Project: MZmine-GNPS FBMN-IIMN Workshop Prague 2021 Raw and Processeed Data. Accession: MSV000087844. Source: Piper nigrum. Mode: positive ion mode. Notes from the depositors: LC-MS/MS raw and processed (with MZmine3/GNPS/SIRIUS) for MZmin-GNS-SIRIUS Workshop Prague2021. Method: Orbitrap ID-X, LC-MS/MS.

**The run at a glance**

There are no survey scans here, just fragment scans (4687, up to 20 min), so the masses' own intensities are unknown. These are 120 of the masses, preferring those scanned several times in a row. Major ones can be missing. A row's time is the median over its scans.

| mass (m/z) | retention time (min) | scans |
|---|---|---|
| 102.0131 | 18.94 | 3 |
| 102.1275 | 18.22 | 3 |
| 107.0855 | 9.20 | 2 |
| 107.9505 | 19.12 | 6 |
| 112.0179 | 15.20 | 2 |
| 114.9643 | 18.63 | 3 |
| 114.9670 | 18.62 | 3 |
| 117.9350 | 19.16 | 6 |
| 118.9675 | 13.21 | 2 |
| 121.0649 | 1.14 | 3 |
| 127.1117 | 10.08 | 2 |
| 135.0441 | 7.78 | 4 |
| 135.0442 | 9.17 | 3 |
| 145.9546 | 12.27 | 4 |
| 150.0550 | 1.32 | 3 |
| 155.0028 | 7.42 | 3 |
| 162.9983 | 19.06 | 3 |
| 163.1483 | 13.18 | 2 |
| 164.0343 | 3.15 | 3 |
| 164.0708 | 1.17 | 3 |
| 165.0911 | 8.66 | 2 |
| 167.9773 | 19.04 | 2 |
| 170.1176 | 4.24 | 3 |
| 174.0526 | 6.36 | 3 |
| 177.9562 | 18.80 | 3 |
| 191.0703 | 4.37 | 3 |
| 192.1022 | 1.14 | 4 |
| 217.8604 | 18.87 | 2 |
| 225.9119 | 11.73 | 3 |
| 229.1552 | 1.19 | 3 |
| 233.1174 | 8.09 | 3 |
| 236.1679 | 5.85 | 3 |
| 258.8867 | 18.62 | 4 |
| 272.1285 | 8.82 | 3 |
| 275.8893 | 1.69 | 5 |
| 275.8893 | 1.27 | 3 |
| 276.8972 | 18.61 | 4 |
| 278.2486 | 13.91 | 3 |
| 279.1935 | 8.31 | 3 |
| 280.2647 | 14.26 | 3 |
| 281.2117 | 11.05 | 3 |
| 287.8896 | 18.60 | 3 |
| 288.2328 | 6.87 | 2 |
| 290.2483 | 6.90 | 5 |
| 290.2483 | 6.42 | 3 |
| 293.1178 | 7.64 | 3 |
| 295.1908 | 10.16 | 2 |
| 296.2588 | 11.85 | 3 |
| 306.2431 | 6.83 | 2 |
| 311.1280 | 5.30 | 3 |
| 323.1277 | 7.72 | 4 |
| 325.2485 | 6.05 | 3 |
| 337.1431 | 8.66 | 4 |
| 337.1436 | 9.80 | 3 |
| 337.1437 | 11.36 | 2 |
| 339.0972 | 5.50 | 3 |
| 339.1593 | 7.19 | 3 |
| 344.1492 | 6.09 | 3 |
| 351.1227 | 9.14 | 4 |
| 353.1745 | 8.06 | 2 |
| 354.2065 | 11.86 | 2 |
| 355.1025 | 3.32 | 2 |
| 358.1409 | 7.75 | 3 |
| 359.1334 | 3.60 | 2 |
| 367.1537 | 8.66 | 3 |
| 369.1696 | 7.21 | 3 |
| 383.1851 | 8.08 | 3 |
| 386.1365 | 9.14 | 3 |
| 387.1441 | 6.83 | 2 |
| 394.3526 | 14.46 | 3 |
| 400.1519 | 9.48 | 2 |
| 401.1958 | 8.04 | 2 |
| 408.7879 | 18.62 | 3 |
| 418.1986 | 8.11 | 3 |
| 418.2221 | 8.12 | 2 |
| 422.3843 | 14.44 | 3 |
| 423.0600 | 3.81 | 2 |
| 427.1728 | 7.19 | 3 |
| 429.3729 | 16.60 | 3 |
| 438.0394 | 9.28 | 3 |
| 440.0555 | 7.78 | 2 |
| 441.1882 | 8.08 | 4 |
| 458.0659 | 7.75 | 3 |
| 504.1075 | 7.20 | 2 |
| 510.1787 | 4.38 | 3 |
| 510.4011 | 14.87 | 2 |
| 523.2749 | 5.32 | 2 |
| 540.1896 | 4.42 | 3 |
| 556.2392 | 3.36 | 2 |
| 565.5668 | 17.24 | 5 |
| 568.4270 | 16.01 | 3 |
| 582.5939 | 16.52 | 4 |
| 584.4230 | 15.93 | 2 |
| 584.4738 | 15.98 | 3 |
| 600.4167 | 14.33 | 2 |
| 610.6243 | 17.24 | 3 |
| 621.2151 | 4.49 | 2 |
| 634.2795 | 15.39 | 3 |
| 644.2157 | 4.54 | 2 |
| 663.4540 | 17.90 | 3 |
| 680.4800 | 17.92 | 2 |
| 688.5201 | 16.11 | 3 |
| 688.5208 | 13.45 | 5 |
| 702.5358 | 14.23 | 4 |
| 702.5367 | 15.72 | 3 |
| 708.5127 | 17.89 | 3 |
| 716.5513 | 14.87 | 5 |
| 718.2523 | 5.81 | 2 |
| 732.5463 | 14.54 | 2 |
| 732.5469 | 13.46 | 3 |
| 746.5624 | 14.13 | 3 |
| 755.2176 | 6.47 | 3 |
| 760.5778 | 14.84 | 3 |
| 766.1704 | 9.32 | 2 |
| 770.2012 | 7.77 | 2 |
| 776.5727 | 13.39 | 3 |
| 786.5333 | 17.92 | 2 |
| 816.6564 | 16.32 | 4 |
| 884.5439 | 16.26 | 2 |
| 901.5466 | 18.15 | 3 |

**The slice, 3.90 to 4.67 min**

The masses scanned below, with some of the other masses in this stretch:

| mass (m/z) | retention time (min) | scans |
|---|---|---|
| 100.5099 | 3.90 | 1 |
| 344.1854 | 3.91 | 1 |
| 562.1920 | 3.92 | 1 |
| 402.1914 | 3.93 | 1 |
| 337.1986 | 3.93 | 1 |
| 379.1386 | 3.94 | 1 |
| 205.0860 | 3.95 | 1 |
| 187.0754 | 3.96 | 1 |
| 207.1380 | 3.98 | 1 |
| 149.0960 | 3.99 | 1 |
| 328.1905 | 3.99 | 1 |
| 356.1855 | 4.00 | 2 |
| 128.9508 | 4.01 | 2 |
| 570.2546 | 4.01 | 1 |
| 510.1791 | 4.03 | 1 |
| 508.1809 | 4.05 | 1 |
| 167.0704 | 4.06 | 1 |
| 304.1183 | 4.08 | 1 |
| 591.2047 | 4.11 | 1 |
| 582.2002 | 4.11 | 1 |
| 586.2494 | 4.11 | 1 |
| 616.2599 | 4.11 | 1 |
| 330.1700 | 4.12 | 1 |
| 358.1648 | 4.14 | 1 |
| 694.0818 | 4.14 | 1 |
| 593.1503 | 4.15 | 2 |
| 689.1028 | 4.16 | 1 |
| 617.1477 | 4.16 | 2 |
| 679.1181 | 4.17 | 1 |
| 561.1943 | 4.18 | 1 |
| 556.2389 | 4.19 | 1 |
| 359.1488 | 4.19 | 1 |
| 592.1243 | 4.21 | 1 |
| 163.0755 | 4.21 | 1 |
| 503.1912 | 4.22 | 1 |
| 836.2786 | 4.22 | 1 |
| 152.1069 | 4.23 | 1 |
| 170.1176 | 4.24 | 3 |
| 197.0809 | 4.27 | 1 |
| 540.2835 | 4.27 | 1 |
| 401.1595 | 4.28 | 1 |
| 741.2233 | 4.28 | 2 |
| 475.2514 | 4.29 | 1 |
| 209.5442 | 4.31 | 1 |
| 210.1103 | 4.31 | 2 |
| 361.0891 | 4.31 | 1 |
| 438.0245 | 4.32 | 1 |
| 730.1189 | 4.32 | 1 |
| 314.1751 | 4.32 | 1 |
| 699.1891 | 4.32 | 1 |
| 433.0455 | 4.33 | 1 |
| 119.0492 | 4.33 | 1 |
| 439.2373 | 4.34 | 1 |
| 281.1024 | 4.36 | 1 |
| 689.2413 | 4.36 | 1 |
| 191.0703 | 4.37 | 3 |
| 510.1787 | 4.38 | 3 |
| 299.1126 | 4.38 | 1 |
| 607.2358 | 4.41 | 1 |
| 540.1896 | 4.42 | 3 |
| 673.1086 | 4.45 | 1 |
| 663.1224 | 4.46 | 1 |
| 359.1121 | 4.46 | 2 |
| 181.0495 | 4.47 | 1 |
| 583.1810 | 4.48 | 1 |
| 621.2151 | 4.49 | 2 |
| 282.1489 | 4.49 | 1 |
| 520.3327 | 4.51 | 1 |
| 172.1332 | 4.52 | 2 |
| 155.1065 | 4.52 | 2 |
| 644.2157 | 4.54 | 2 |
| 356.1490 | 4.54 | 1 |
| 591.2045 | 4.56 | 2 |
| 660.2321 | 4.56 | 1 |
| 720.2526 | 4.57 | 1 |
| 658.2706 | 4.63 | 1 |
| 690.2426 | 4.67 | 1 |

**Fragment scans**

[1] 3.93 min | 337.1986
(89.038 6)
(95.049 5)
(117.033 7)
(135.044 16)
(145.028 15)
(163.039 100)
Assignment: Best ion formula, uncertain: C19H29O5+. Estimated probability 0.70.
Assigned peaks: m/z 89.038 C7H5+; m/z 95.049 C6H7O+; m/z 117.033 C8H5O+; m/z 135.044 C8H7O2+; m/z 145.028 C9H5O2+; m/z 163.039 C9H7O3+

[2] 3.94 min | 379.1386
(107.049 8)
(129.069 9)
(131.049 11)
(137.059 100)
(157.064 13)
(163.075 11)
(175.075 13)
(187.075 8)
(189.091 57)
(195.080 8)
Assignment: Likely formula C19H22O8 ([M+H]+, ion C19H23O8+). Estimated probability 0.79.
Assigned peaks: m/z 107.049 C7H7O+; m/z 129.069 C10H9+; m/z 131.049 C9H7O+; m/z 137.059 C8H9O2+; m/z 157.064 C11H9O+; m/z 163.075 C10H11O2+; m/z 175.075 C11H11O2+; m/z 187.075 C12H11O2+; m/z 189.091 C12H13O2+; m/z 195.080 C14H11O+

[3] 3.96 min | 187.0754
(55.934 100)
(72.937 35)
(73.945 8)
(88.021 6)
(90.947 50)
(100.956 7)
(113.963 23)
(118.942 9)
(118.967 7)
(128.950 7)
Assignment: Likely inorganic or metal-containing ion. Estimated probability 0.80.

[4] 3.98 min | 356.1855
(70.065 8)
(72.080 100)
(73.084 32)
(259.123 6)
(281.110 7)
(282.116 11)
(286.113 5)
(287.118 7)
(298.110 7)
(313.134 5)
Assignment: Best ion formula, uncertain: C21H26NO4+. Estimated probability 0.87.
Assigned peaks: m/z 70.065 C4H8N+; m/z 72.080 C4H10N+

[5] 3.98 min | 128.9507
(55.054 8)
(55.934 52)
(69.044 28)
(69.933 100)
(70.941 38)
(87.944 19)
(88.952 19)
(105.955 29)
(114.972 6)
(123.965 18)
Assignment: Likely inorganic or metal-containing ion. Estimated probability 0.80.

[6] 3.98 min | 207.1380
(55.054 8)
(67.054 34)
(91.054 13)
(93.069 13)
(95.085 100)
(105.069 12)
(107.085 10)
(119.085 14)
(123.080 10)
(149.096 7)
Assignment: Likely formula C13H20O3 ([M+H-H2O]+, ion C13H19O2+). This scan alone may not settle the call. Estimated probability 0.76.
Assigned peaks: m/z 55.054 C4H7+; m/z 67.054 C5H7+; m/z 91.054 C7H7+; m/z 93.069 C7H9+; m/z 95.085 C7H11+; m/z 105.069 C8H9+; m/z 107.085 C8H11+; m/z 119.085 C9H11+ loss of C4H8O2; m/z 123.080 C8H11O+ loss of C5H8O; m/z 149.096 C10H13O+ loss of C3H6O

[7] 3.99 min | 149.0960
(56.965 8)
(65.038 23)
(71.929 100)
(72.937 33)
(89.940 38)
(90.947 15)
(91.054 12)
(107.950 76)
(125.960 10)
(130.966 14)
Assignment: The ion is C10H13O+. Possibly formed in the source. Some main peaks are unassigned, so the spectrum may be mixed.

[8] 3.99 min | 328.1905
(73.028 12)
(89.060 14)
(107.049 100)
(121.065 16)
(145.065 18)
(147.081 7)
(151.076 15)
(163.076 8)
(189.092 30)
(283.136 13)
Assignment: Tentative formulas, best first: C20H26NO3+, score 0.66. Top candidate: [M+H]+ of C20H25NO3. If C20H26NO3+: assigned product ions: 145.065 C10H9O+, 121.065 C8H9O+, 107.049 C7H7O+, 73.028 C3H5O2+.

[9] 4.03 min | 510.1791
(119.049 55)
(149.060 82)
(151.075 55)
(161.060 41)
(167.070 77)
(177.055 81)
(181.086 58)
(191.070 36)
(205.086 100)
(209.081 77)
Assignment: Best ion formula, uncertain: C24H32NO9S+. Estimated probability 0.79.
Assigned peaks: m/z 119.049 C8H7O+; m/z 149.060 C9H9O2+; m/z 151.075 C9H11O2+; m/z 161.060 C10H9O2+; m/z 167.070 C9H11O3+; m/z 177.055 C10H9O3+; m/z 181.086 C10H13O3+; m/z 191.070 C11H11O3+; m/z 205.086 C12H13O3+; m/z 209.081 C11H13O4+

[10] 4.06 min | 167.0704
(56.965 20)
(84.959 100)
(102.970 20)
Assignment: Best ion formula, uncertain: C9H11O3+. Possibly formed in the source. Some main peaks are unassigned, so the spectrum may be mixed.

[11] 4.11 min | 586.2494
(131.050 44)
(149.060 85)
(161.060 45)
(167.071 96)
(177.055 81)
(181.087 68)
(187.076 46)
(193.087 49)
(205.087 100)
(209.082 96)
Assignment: The ion is C27H40NO13+. Another ion of the same compound would help confirm this.

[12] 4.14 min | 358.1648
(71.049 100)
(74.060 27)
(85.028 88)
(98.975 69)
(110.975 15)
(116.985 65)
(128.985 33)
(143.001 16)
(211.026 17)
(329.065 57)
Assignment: The ion is C20H24NO5+. Another ion of the same compound would help confirm this. Some main peaks are unassigned, so the spectrum may be mixed.

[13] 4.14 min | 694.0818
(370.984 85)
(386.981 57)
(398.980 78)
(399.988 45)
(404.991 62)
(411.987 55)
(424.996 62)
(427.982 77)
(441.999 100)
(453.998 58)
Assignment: Unassigned.

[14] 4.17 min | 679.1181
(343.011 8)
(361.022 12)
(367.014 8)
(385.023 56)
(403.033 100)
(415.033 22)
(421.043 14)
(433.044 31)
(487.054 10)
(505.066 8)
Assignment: No annotation.

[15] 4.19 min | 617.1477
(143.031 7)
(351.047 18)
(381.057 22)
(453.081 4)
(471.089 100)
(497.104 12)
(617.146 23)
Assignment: [M+Na]+ of C27H30O15; a weak lead is Orientin 2''-O-rhamnoside, CC1OC(OC2C(c3c(O)cc(O)c4c(=O)cc(-c5ccc(O)c(O)c5)oc34)OC(CO)C(O)C2O)C(O)C(O)C1O or something close to it. Estimated probability 0.52.
Assigned peaks: m/z 143.031 C4H8NaO4+; m/z 381.057 C18H14NaO8+; m/z 471.089 C21H20NaO11+; m/z 617.146 precursor

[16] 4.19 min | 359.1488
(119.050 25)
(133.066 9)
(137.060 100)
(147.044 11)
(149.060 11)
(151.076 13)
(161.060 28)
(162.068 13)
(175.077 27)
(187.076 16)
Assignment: Best ion formula, uncertain: C20H23O6+. Another ion of the same compound would help confirm this.

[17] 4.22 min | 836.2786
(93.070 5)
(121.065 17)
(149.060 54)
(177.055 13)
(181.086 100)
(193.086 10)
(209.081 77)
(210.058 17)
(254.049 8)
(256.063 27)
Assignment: Low-mass fragments fit 121.065 C8H9O+, 93.070 C7H9+.

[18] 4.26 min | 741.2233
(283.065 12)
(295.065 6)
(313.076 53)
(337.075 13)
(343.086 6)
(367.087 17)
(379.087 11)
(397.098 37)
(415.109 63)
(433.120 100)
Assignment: The ion is C33H41O19+.

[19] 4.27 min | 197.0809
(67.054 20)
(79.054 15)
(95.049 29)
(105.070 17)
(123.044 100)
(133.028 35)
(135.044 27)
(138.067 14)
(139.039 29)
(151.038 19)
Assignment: Likely formula C10H12O4 ([M+H]+, ion C10H13O4+). Estimated probability 0.76.
Assigned peaks: m/z 67.054 C5H7+; m/z 79.054 C6H7+; m/z 95.049 C6H7O+; m/z 105.070 C8H9+ loss of C2H4O4; m/z 123.044 C7H7O2+ loss of C3H6O2; m/z 133.028 C8H5O2+; m/z 135.044 C8H7O2+ loss of C2H6O2; m/z 138.067 C8H10O2+•; m/z 139.039 C7H7O3+ loss of C3H6O; m/z 151.038 C8H7O3+ loss of C2H6O
Candidates for C10H12O4 [M+H]+, with the chance of each: 2',4',5'-Trihydroxybutyrophenone, CCCC(=O)c1cc(O)c(O)cc1O (8%); 1-(2,4-dihydroxyphenyl)-2-ethoxyethanone, CCOCC(=O)c1ccc(O)cc1O (4%); something else (88%)

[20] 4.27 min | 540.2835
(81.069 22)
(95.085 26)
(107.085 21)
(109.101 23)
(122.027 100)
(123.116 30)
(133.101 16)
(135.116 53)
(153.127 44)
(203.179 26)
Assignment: Tentative formulas, best first: C24H46NO10S+, score 0.77. If C24H46NO10S+: peaks explained: 203.179 C15H23+, 153.127 C10H17O+, 135.116 C10H15+, 133.101 C10H13+, 123.116 C9H15+, 109.101 C8H13+, 107.085 C8H11+, 95.085 C7H11+, 81.069 C6H9+.

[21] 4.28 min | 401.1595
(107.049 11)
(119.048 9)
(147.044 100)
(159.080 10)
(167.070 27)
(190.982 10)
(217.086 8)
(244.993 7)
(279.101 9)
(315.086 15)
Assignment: Best ion formula, uncertain: C22H25O7+. Estimated probability 0.81.
Assigned peaks: m/z 107.049 C7H7O+; m/z 119.048 C8H7O+; m/z 147.044 C9H7O2+; m/z 159.080 C11H11O+; m/z 167.070 C9H11O3+; m/z 217.086 C13H13O3+; m/z 279.101 C18H15O3+; m/z 315.086 C17H15O6+ loss of C5H10O
Candidates for C22H24O7 [M+H]+, with the chance of each: COC(C1CC=CC(=O)O1)C1CC1C(=O)C(C)OC(=O)C=Cc1ccc(O)cc1 (13%); COc1cc(C2CC(COC(=O)C=Cc3ccc(O)cc3)CO2)cc(OC)c1O (6%); something else (81%)

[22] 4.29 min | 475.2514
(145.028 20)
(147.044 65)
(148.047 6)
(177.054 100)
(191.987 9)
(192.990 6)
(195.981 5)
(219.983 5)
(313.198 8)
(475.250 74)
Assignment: Tentative formulas, best first: C21H40NaO10+, score 0.43.

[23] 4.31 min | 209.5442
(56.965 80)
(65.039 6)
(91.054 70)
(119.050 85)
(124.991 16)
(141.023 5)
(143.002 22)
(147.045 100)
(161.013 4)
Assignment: Unassigned.

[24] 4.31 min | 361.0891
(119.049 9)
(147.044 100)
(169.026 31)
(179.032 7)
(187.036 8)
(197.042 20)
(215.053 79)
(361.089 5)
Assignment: [M+Na]+ of 1,3,4-trihydroxy-5-[(E)-3-(4-hydroxyphenyl)prop-2-enoyl]oxycyclohexane-1-carboxylic acid (C16H18O8); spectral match. O=C(C=Cc1ccc(O)cc1)OC1CC(O)(C(=O)O)CC(O)C1O. (Organic oxygen compounds > Organooxygen compounds).
Assigned peaks: m/z 119.049 C8H7O+; m/z 147.044 C9H7O2+ coumaroyl acylium; m/z 169.026 C9H6NaO2+; m/z 187.036 C9H8NaO3+; m/z 197.042 C7H10NaO5+; m/z 215.053 C7H12NaO6+; m/z 361.089 precursor

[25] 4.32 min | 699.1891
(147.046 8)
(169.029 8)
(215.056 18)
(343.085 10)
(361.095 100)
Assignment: Appears at about the same time as scan 24, and the two masses fit one molecule, C16H18O8, as [M+Na]+ there and [2M+Na]+ here. So this ion is probably C32H36NaO16+.

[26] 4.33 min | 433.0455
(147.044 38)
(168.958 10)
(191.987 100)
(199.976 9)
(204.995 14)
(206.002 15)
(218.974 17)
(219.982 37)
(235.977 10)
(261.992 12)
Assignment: Likely metal adduct ion. Estimated probability 0.61.

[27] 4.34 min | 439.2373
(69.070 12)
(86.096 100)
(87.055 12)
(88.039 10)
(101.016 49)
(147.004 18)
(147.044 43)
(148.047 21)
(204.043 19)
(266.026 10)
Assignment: Low-mass fragments fit 88.039 C3H6NO2+, 87.055 C3H7N2O+, 86.096 C5H12N+, 69.070 C5H9+.

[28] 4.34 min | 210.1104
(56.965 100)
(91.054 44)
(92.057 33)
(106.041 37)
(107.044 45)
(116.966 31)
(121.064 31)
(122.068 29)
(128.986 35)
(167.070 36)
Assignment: Low-mass fragments fit 121.064 C8H9O+, 91.054 C7H7+.

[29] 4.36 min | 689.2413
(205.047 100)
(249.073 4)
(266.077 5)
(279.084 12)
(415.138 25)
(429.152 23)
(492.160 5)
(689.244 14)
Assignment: Likely formula C32H42O15 ([M+Na]+, ion C32H42NaO15+). Estimated probability 0.80.
Assigned peaks: m/z 205.047 C9H10NaO4+; m/z 249.073 C11H14NaO5+; m/z 415.138 C22H23O8+; m/z 689.244 precursor
Candidates for C32H42O15 [M+Na]+, with the chance of each: COc1cc(C(O)C(CO)Oc2c(OC)cc(C(O)C(CO)Oc3c(OC)cc(C(O)C(O)CO)cc3OC)cc2OC)ccc1O (in silico) (13%); something else (87%)

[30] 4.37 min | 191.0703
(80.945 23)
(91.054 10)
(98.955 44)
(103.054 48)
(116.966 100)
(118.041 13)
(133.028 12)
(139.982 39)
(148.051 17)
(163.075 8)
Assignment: Best ion formula, uncertain: C11H11O3+. Some main peaks are unassigned, so the spectrum may be mixed.

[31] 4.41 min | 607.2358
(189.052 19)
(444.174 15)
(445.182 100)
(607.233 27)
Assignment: [M+Na]+ of C28H40O13; a weak lead is COc1cc(CC(CO)C(CO)Cc2cc(OC)c(OC3OC(CO)C(O)C(O)C3O)c(OC)c2)cc(OC)c1O or something close to it. Estimated probability 0.51.
Assigned peaks: m/z 189.052 C9H10NaO3+; m/z 444.174 C22H29NaO8+•; m/z 445.182 C22H30NaO8+; m/z 607.233 precursor
Candidates for C28H40O13 [M+Na]+, with the chance of each: COc1cc(CC(CO)C(CO)Cc2cc(OC)c(OC3OC(CO)C(O)C(O)C3O)c(OC)c2)cc(OC)c1O (41%); COc1cc(CC(CO)C(COC2OC(CO)C(O)C(O)C2O)Cc2cc(OC)c(O)c(OC)c2)cc(OC)c1O (18%); COCC(Cc1cc(OC)c(O)c(OC)c1)C(COC1OC(CO)C(O)C(O)C1O)Cc1cc(O)c(O)c(OC)c1 (3%); something else (38%)

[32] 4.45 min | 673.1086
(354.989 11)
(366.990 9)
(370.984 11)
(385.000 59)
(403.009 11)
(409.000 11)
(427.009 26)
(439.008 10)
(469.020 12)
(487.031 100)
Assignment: Tentative formulas, best first: C17H30N4O22P+, score 0.21.

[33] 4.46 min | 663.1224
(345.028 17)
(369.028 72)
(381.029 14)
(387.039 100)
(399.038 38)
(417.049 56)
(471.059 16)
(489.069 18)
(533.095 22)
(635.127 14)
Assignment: Tentative formulas, best first: C20H32NaO23+, score 0.16. Losses from the precursor: CO to 635.127.

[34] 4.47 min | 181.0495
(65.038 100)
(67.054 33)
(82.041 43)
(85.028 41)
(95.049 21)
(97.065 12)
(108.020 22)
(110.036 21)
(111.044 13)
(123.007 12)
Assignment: [M+H-H2O]+ of C9H10O5; a weak lead is Syringic acid, COc1cc(C(=O)O)cc(OC)c1O or something close to it. Estimated probability 0.57.
Assigned peaks: m/z 65.038 C5H5+; m/z 67.054 C5H7+; m/z 85.028 C4H5O2+ loss of C5H4O2; m/z 95.049 C6H7O+ loss of C3H2O3; m/z 97.065 C6H9O+ loss of C3O3; m/z 108.020 C6H4O2+•; m/z 110.036 C6H6O2+•; m/z 111.044 C6H7O2+ loss of C3H2O2
Candidates for C9H10O5 [M+H-H2O]+, with the chance of each: Syringic acid, COc1cc(C(=O)O)cc(OC)c1O (43%); 3-Hydroxy-4,5-dimethoxybenzoic acid, COc1cc(C(=O)O)cc(O)c1OC (5%); something else (52%)

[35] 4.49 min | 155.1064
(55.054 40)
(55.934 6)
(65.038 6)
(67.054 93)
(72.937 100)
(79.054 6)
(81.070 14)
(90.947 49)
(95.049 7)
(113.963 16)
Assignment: Likely formula C9H14O2 ([M+H]+, ion C9H15O2+). Some main peaks are unassigned, so the spectrum may be mixed.

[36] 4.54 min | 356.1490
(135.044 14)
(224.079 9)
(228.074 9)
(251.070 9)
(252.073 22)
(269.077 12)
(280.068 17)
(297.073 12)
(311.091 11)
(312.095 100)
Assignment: Best ion formula, uncertain: C20H22NO5+. Some main peaks are unassigned, so the spectrum may be mixed.

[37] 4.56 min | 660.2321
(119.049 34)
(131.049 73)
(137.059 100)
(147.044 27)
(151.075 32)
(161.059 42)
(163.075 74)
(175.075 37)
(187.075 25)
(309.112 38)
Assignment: Tentative formulas, best first: C25H42NO19+, score 0.40.

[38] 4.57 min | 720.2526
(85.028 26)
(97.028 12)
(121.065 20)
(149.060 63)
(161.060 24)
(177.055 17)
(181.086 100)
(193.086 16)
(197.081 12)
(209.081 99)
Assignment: Low-mass fragments fit 121.065 C8H9O+, 97.028 C5H5O2+, 85.028 C4H5O2+.

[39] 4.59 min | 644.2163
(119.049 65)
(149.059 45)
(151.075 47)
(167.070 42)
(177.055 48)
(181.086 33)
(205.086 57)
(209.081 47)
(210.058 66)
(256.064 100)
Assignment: Best ion formula, uncertain: C32H38NO11S+. Estimated probability 0.50.
Assigned peaks: m/z 119.049 C8H7O+; m/z 149.059 C9H9O2+; m/z 151.075 C9H11O2+; m/z 167.070 C9H11O3+; m/z 177.055 C10H9O3+; m/z 181.086 C10H13O3+; m/z 205.086 C12H13O3+; m/z 209.081 C11H13O4+; m/z 210.058 C10H12NO2S+; m/z 256.064 C11H14NO4S+

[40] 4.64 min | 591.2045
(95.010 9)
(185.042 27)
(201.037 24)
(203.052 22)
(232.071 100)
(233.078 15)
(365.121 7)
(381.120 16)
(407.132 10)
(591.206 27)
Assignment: Likely formula C27H36O13 ([M+Na]+, ion C27H36NaO13+). Estimated probability 0.95.
Assigned peaks: m/z 95.010 C3H4NaO2+; m/z 185.042 C6H10NaO5+; m/z 201.037 C6H10NaO6+; m/z 203.052 C6H12NaO6+; m/z 232.071 C11H13NaO4+•; m/z 233.078 C11H14NaO4+; m/z 407.132 C20H23O9+; m/z 591.206 precursor
Candidates for C27H36O13 [M+Na]+, with the chance of each: Guaiacylglycerol beta-sinapyl ether 7-O-glucoside, COc1cc(C(OC2OC(CO)C(O)C(O)C2O)C(CO)Oc2c(OC)cc(C=CCO)cc2OC)ccc1O (11%); COc1cc(C(O)C(COC2OC(CO)C(O)C(O)C2O)Oc2c(OC)cc(C=CCO)cc2OC)ccc1O (7%); Citrusin B, COc1cc(C(O)C(CO)Oc2c(OC)cc(C=CCO)cc2OC)ccc1OC1OC(CO)C(O)C(O)C1O (6%); something else (76%)

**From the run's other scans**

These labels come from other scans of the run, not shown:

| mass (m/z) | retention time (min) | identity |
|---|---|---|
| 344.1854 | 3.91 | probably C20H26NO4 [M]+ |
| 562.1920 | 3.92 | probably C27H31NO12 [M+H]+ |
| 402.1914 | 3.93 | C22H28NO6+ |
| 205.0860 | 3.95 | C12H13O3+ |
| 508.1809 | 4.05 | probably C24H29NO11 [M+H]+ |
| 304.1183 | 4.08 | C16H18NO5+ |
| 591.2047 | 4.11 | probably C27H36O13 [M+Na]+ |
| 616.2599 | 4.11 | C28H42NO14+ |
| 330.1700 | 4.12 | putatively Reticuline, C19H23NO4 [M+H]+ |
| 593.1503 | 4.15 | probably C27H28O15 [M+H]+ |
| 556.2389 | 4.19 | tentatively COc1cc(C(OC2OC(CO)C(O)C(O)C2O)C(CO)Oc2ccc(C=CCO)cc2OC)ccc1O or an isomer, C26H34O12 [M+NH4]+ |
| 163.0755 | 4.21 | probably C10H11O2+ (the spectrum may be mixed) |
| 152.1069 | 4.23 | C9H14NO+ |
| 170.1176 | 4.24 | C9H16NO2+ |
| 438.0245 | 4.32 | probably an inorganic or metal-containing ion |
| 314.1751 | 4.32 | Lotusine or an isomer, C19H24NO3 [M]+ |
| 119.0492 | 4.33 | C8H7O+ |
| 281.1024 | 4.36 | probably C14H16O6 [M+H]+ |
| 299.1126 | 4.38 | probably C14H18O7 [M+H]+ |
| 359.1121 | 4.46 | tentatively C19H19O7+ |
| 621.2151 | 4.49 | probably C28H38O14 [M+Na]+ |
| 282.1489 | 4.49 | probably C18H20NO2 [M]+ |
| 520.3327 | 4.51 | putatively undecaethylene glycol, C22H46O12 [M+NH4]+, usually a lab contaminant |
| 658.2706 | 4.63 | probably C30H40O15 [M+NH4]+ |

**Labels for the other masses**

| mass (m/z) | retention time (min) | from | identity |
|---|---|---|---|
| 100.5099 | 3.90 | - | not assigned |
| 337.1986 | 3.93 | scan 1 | tentatively C19H29O5+ |
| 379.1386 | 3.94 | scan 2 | probably C19H22O8 [M+H]+ |
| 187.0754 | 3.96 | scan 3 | probably an inorganic or metal-containing ion |
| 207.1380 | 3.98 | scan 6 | probably C13H20O3 [M+H-H2O]+ |
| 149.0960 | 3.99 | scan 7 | probably C10H13O+ (the spectrum may be mixed) |
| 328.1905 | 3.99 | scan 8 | not assigned |
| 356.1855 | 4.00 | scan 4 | tentatively C21H26NO4+ |
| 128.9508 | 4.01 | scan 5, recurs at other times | probably an inorganic or metal-containing ion (perhaps background, or a peak's tail) |
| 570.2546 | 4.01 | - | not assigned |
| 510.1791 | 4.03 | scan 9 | tentatively C24H32NO9S+ |
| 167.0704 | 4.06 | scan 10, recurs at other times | tentatively C9H11O3+ (the spectrum may be mixed) (perhaps background, or a peak's tail) |
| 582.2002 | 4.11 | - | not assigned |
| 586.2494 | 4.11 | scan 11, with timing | probably [M+NH4]+ of the molecule that gives 591.2047 (C27H36O13) |
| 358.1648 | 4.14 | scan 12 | probably C20H24NO5+ (the spectrum may be mixed) |
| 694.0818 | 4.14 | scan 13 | not assigned |
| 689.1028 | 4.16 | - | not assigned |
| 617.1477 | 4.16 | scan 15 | tentatively Orientin 2''-O-rhamnoside or an isomer, C27H30O15 [M+Na]+ |
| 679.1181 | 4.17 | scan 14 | not assigned |
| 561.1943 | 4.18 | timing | probably [M+Na]+ of the molecule that gives 556.2389 (C26H34O12) |
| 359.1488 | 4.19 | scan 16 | tentatively C20H23O6+ |
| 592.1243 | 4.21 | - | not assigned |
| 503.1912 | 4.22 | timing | probably [M+H-2H2O]+ of the molecule that gives 556.2389 (C26H34O12) |
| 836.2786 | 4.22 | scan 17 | not assigned |
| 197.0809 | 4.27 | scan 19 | probably C10H12O4 [M+H]+ |
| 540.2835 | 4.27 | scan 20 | not assigned |
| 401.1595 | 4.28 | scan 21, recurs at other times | tentatively C22H25O7+ (perhaps background, or a peak's tail) |
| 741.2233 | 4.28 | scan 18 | probably C33H41O19+ |
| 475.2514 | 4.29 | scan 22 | not assigned |
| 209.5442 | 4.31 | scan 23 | not assigned |
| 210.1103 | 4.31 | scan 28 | not assigned |
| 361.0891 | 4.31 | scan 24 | putatively 1,3,4-trihydroxy-5-[(E)-3-(4-hydroxyphenyl)prop-2-enoyl]oxycyclohexane-1-carboxylic acid, C16H18O8 [M+Na]+ |
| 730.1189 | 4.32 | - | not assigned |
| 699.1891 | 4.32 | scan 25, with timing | probably [2M+Na]+ of the molecule that gives 361.0891 (C16H18O8) |
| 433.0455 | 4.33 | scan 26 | probably a metal adduct ion |
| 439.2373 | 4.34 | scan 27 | not assigned |
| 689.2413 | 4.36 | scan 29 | probably C32H42O15 [M+Na]+ |
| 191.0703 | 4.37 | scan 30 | tentatively C11H11O3+ (the spectrum may be mixed) |
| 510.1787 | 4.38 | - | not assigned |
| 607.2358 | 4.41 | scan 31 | tentatively COc1cc(CC(CO)C(CO)Cc2cc(OC)c(OC3OC(CO)C(O)C(O)C3O)c(OC)c2)cc(OC)c1O or an isomer, C28H40O13 [M+Na]+ |
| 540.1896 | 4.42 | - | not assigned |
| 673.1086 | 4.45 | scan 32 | not assigned |
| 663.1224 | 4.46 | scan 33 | not assigned |
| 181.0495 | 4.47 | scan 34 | tentatively Syringic acid or an isomer, C9H10O5 [M+H-H2O]+ |
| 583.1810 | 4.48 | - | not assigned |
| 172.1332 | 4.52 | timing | probably [M+NH4]+ of the molecule that gives 155.1065 (C9H14O2) |
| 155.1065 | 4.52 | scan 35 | probably C9H14O2 [M+H]+ (the spectrum may be mixed) |
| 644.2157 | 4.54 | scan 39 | tentatively C32H38NO11S+ |
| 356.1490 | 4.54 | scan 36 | tentatively C20H22NO5+ (the spectrum may be mixed) |
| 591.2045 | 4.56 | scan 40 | probably C27H36O13 [M+Na]+ |
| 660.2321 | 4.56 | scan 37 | not assigned |
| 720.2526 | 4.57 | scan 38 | not assigned |
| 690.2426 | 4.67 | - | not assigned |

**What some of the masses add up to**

- At 4.11 min, 2 masses probably come from one molecule, C27H36O13: 591.2047 [M+Na]+ and 586.2494 [M+NH4]+.
- At 4.19 min, 3 masses probably come from one molecule, tentatively COc1cc(C(OC2OC(CO)C(O)C(O)C2O)C(CO)Oc2ccc(C=CCO)cc2OC)ccc1O or an isomer (C26H34O12): 556.2389 [M+NH4]+, 561.1943 [M+Na]+ and 503.1912 [M+H-2H2O]+.
- At 4.31 min, 2 masses probably come from one molecule, putatively 1,3,4-trihydroxy-5-[(E)-3-(4-hydroxyphenyl)prop-2-enoyl]oxycyclohexane-1-carboxylic acid (C16H18O8): 361.0891 [M+Na]+ and 699.1891 [2M+Na]+.
- At 4.52 min, 2 masses probably come from one molecule, C9H14O2: 155.1065 [M+H]+ and 172.1332 [M+NH4]+.